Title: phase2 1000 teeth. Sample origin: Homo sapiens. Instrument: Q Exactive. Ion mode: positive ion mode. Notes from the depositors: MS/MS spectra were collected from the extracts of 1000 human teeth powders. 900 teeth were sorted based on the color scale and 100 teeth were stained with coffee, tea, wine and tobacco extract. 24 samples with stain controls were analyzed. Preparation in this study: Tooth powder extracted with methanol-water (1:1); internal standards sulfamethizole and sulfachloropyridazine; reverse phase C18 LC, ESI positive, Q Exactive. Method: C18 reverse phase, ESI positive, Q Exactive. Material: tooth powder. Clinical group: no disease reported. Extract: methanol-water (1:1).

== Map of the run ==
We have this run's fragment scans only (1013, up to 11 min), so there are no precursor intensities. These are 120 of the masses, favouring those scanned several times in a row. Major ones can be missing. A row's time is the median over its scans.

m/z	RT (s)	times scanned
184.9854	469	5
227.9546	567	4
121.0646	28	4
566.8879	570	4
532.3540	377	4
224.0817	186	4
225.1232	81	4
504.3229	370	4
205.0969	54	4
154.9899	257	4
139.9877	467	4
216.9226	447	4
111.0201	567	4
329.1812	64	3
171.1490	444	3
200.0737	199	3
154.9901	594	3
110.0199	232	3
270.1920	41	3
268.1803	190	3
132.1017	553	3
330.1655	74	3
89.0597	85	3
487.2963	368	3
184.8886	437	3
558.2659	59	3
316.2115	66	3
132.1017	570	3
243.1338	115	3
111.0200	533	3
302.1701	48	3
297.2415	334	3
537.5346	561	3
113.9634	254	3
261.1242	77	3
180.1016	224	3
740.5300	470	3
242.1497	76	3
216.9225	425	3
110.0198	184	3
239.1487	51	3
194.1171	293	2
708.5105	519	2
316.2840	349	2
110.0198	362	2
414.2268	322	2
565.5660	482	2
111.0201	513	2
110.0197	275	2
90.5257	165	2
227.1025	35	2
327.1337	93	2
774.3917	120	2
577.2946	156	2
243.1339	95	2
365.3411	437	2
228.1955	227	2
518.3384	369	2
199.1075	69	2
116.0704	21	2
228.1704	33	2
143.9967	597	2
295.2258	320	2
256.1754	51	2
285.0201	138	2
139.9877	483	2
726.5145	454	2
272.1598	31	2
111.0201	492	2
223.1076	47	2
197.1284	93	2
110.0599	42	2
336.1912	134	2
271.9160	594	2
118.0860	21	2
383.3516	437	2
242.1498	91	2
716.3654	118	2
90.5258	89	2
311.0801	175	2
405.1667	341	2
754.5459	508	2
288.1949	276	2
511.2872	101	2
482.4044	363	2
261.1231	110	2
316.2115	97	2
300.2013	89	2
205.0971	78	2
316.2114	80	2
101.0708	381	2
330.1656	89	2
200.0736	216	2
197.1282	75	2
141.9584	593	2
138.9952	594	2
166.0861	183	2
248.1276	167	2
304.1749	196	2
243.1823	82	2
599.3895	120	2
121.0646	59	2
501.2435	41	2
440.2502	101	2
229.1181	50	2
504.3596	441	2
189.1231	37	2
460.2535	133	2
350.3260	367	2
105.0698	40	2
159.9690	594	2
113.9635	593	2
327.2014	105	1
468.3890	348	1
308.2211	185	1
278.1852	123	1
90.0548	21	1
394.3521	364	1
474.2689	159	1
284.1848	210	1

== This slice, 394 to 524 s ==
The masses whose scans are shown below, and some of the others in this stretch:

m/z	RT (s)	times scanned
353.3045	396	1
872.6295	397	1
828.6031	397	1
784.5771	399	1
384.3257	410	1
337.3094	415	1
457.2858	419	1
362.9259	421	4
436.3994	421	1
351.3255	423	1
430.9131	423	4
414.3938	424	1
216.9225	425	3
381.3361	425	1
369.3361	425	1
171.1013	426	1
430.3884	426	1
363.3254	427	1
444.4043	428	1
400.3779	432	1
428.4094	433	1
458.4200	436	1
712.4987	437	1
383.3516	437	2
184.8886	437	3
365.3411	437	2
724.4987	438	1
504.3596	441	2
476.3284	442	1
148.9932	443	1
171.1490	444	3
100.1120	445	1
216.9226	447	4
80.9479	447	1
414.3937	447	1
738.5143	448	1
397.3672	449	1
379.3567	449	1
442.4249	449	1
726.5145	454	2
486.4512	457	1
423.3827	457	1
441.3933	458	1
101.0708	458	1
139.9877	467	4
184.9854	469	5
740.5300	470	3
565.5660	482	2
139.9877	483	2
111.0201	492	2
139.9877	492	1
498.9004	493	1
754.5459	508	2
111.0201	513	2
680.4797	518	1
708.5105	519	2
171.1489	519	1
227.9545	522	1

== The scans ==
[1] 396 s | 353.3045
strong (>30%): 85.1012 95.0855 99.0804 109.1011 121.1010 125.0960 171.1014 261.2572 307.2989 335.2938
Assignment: Composition C22H41O3+; not identified further.
Peaks:
335.2938 C22H39O2+
307.2989 C21H39O+
261.2572 C19H33+
171.1014 C9H15O3+
125.0960 C8H13O+
121.1010 C9H13+
109.1011 C8H13+
99.0804 C6H11O+
95.0855 C7H11+
85.1012 C6H13+

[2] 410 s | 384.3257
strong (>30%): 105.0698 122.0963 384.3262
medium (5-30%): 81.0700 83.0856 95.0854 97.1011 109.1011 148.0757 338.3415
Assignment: C26H42NO+; most likely C26H41NO as [M+H]+. No structure assigned. Likely class: Fatty Acyls.
Peaks:
384.3262 C26H42NO+ precursor
148.0757 C9H10NO+
122.0963 C8H12N+
109.1011 C8H13+
105.0698 C8H9+
97.1011 C7H13+
95.0854 C7H11+
83.0856 C6H11+
81.0700 C6H9+

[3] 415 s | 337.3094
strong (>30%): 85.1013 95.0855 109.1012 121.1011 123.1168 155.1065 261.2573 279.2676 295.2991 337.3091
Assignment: Composition C22H41O2+; not identified further.
Peaks:
337.3091 C22H41O2+ precursor
295.2991 C20H39O+
279.2676 C19H35O+
261.2573 C19H33+
155.1065 C9H15O2+
123.1168 C9H15+
121.1011 C9H13+
109.1012 C8H13+
95.0855 C7H11+
85.1013 C6H13+

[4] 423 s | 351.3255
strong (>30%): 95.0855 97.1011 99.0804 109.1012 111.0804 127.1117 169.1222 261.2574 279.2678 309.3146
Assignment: Composition C23H43O2+; not identified further.
Peaks:
309.3146 C21H41O+
279.2678 C19H35O+
261.2574 C19H33+
169.1222 C10H17O2+
127.1117 C8H15O+
111.0804 C7H11O+
109.1012 C8H13+
99.0804 C6H11O+
97.1011 C7H13+
95.0855 C7H11+

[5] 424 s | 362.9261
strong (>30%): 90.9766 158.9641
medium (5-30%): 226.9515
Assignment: Reads as salt cluster ion.

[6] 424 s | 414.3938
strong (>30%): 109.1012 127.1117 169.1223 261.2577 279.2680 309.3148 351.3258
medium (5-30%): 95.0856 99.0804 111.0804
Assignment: C25H52NO3+; most likely C25H48O3 as [M+NH4]+. No structure assigned.
Peaks:
351.3258 C23H43O2+
309.3148 C21H41O+
169.1223 C10H17O2+
127.1117 C8H15O+
111.0804 C7H11O+
109.1012 C8H13+
99.0804 C6H11O+
95.0856 C7H11+

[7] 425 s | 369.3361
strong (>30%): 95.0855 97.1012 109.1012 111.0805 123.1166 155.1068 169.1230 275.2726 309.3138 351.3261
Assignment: Tentative composition C23H45O3+.
Peaks:
351.3261 C23H43O2+
309.3138 C21H41O+
275.2726 C20H35+
169.1230 C10H17O2+
155.1068 C9H15O2+
123.1166 C9H15+
111.0805 C7H11O+
109.1012 C8H13+
97.1012 C7H13+
95.0855 C7H11+

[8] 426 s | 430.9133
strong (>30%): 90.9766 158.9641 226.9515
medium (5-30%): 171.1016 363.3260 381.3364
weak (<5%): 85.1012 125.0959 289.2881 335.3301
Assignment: Reads as salt cluster ion.

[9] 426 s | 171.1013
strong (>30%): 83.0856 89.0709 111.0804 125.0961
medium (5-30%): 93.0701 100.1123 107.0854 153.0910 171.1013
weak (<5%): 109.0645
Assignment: C9H15O3+; most likely C9H14O3 as [M+H]+. No structure assigned.
Peaks:
171.1013 C9H15O3+ precursor
153.0910 C9H13O2+
125.0961 C8H13O+
111.0804 C7H11O+
107.0854 C8H11+
93.0701 C7H9+
83.0856 C6H11+

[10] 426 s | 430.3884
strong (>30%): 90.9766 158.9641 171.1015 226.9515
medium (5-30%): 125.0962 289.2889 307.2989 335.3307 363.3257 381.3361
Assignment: Composition C25H52NO4+; not identified further. A better scan would help confirm this. Some main peaks are unassigned, so the spectrum may be mixed.

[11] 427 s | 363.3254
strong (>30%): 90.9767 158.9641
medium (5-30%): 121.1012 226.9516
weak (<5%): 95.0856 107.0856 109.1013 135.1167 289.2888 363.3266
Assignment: Composition C24H43O2+; not identified further. A better scan would help confirm this. Some main peaks are unassigned, so the spectrum may be mixed.

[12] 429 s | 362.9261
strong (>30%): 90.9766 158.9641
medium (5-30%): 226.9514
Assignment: Reads as salt cluster ion.

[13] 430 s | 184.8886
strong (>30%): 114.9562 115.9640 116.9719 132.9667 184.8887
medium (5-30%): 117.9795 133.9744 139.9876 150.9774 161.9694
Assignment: Reads as inorganic or metal-containing ion.

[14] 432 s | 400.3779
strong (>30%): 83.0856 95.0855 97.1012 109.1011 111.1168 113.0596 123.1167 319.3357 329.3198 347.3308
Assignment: C24H50NO3+; most likely C24H46O3 as [M+NH4]+. No structure assigned.
Candidates for C24H46O3 [M+NH4]+, with the chance of each:
CC(C)CCCC(C)CCCC(C)CCCC1CCC(C(C)C(=O)O)OC1 (37%)
something else (63%)
Peaks:
347.3308 C24H43O+
329.3198 C24H41+
319.3357 C23H43+
123.1167 C9H15+
113.0596 C6H9O2+
111.1168 C8H15+
109.1011 C8H13+
97.1012 C7H13+
95.0855 C7H11+
83.0856 C6H11+

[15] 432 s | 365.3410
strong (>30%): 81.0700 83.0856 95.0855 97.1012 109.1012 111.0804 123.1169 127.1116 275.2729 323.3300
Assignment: Composition C24H45O2+; not identified further.
Peaks:
323.3300 C22H43O+
275.2729 C20H35+
127.1116 C8H15O+
123.1169 C9H15+
111.0804 C7H11O+
109.1012 C8H13+
97.1012 C7H13+
95.0855 C7H11+
83.0856 C6H11+
81.0700 C6H9+

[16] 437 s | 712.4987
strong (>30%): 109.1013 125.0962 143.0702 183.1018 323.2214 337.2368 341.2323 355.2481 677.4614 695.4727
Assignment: C39H70NO10+; most likely C39H66O10 as [M+NH4]+. No structure assigned.
Peaks:
695.4727 C39H67O10+
677.4614 C39H65O9+
355.2481 C20H35O5+
341.2323 C19H33O5+
337.2368 C20H33O4+
323.2214 C19H31O4+
183.1018 C10H15O3+
143.0702 C7H11O3+
125.0962 C8H13O+
109.1013 C8H13+

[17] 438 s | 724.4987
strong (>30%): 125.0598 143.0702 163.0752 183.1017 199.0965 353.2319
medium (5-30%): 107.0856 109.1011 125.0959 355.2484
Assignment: C40H70NO10+; most likely C40H66O10 as [M+NH4]+. No structure assigned.
Peaks:
355.2484 C20H35O5+
353.2319 C20H33O5+
199.0965 C10H15O4+
183.1017 C10H15O3+
163.0752 C10H11O2+
143.0702 C7H11O3+
125.0959 C8H13O+
125.0598 C7H9O2+
109.1011 C8H13+
107.0856 C8H11+

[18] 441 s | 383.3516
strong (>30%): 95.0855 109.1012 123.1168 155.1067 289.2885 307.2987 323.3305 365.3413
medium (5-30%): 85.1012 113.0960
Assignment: Appears at about the same time as scan 14, and the two masses fit one molecule, C24H46O3, as [M+NH4]+ there and [M+H]+ here. That would make the ion C24H47O3+.
Peaks:
365.3413 C24H45O2+
323.3305 C22H43O+
307.2987 C21H39O+
289.2885 C21H37+
155.1067 C9H15O2+
123.1168 C9H15+
113.0960 C7H13O+
109.1012 C8H13+
95.0855 C7H11+
85.1012 C6H13+

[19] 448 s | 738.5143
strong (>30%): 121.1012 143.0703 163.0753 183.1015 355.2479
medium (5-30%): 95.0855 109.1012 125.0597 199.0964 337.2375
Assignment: Composition C41H72NO10+; not identified further.
Peaks:
355.2479 C20H35O5+
337.2375 C20H33O4+
199.0964 C10H15O4+
183.1015 C10H15O3+
163.0753 C10H11O2+
143.0703 C7H11O3+
125.0597 C7H9O2+
121.1012 C9H13+
109.1012 C8H13+
95.0855 C7H11+

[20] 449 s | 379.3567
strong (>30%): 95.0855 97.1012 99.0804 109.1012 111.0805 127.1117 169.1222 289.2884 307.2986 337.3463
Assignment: Composition C25H47O2+; not identified further.
Peaks:
337.3463 C23H45O+
307.2986 C21H39O+
289.2884 C21H37+
169.1222 C10H17O2+
127.1117 C8H15O+
111.0805 C7H11O+
109.1012 C8H13+
99.0804 C6H11O+
97.1012 C7H13+
95.0855 C7H11+

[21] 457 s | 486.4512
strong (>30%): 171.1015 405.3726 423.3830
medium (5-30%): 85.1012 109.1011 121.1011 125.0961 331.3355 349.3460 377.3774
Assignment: C29H60NO4+; most likely C29H56O4 as [M+NH4]+. No structure assigned.
Peaks:
423.3830 C27H51O3+
405.3726 C27H49O2+
377.3774 C26H49O+
171.1015 C9H15O3+
125.0961 C8H13O+
121.1011 C9H13+
109.1011 C8H13+
85.1012 C6H13+

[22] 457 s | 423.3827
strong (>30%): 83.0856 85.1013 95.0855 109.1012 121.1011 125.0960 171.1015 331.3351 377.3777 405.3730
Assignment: Composition C27H51O3+; not identified further.
Peaks:
405.3730 C27H49O2+
377.3777 C26H49O+
331.3351 C24H43+
171.1015 C9H15O3+
125.0960 C8H13O+
121.1011 C9H13+
109.1012 C8H13+
95.0855 C7H11+
85.1013 C6H13+
83.0856 C6H11+

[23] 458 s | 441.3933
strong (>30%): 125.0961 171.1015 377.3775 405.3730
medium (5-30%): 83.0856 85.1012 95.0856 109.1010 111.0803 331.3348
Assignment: C27H53O4+; most likely C27H52O4 as [M+H]+. No structure assigned.
Peaks:
405.3730 C27H49O2+
377.3775 C26H49O+
331.3348 C24H43+
171.1015 C9H15O3+
125.0961 C8H13O+
111.0803 C7H11O+
109.1010 C8H13+
95.0856 C7H11+
85.1012 C6H13+
83.0856 C6H11+

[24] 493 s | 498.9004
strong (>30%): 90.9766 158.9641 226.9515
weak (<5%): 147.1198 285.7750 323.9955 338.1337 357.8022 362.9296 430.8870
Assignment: Reads as salt cluster ion.

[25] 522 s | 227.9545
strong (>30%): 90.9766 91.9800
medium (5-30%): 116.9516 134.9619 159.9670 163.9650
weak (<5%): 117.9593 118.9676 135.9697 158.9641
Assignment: Reads as inorganic or metal-containing ion.

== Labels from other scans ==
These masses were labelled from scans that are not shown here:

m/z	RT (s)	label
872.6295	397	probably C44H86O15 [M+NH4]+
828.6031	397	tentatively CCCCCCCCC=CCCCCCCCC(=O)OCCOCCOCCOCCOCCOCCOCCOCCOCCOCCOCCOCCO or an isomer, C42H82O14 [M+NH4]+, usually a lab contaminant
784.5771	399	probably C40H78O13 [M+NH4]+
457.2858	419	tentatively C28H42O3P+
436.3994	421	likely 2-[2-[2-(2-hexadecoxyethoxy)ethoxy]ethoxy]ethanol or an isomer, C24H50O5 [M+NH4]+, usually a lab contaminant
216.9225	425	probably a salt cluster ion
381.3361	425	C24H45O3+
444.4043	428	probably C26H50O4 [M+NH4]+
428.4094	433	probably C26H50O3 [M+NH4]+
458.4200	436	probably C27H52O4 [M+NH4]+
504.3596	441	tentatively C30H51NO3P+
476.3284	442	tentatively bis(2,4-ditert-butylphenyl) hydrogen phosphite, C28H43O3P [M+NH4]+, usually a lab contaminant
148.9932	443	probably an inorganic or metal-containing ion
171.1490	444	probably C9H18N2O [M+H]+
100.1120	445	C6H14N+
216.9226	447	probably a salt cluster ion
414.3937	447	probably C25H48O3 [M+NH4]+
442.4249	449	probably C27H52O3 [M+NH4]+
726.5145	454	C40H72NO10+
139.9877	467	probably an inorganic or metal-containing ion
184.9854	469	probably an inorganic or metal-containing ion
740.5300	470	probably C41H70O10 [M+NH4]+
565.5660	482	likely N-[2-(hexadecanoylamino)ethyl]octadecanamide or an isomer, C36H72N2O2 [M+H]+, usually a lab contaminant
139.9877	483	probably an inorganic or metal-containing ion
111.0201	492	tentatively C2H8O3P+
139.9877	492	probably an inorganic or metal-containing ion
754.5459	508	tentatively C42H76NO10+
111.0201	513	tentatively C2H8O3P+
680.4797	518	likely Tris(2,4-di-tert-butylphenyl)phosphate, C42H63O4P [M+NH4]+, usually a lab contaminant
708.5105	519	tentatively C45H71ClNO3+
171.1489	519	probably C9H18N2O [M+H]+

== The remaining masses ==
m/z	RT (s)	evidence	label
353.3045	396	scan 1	C22H41O3+
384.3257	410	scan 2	probably C26H41NO [M+H]+
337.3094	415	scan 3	C22H41O2+
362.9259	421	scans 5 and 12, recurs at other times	probably a salt cluster ion (perhaps background, or a peak's tail)
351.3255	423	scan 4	C23H43O2+
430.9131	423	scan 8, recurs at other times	probably a salt cluster ion (perhaps background, or a peak's tail)
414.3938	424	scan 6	probably C25H48O3 [M+NH4]+
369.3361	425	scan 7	tentatively C23H45O3+
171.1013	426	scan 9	probably C9H14O3 [M+H]+
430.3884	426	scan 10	probably C25H52NO4+ (the spectrum may be mixed)
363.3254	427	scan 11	probably C24H43O2+ (the spectrum may be mixed)
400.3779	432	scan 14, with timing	probably [M+NH4]+ of the molecule that gives 383.3516 (C24H46O3)
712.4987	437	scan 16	probably C39H66O10 [M+NH4]+
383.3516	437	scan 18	probably C24H46O3 [M+H]+
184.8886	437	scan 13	probably an inorganic or metal-containing ion
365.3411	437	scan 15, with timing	probably [M+H-H2O]+ of the molecule that gives 383.3516 (C24H46O3)
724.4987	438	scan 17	probably C40H66O10 [M+NH4]+
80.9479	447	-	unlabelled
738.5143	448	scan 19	C41H72NO10+
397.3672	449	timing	probably [M+H]+ of the molecule that gives 414.3937 (C25H48O3)
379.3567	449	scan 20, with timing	probably [M+H-H2O]+ of the molecule that gives 414.3937 (C25H48O3)
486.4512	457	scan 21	probably C29H56O4 [M+NH4]+
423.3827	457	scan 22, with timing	probably [M+H-H2O]+ of the molecule that gives 441.3933 (C27H52O4)
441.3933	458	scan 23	probably C27H52O4 [M+H]+
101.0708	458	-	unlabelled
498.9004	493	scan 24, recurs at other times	probably a salt cluster ion (perhaps background, or a peak's tail)
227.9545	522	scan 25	probably an inorganic or metal-containing ion

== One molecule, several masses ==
- At 437 s, 3 masses probably come from one molecule, C24H46O3: 383.3516 [M+H]+, 400.3779 [M+NH4]+ and 365.3411 [M+H-H2O]+.
- At 447 s, 3 masses probably come from one molecule, C25H48O3: 414.3937 [M+NH4]+, 397.3672 [M+H]+ and 379.3567 [M+H-H2O]+.
- At 458 s, 2 masses probably come from one molecule, C27H52O4: 441.3933 [M+H]+ and 423.3827 [M+H-H2O]+.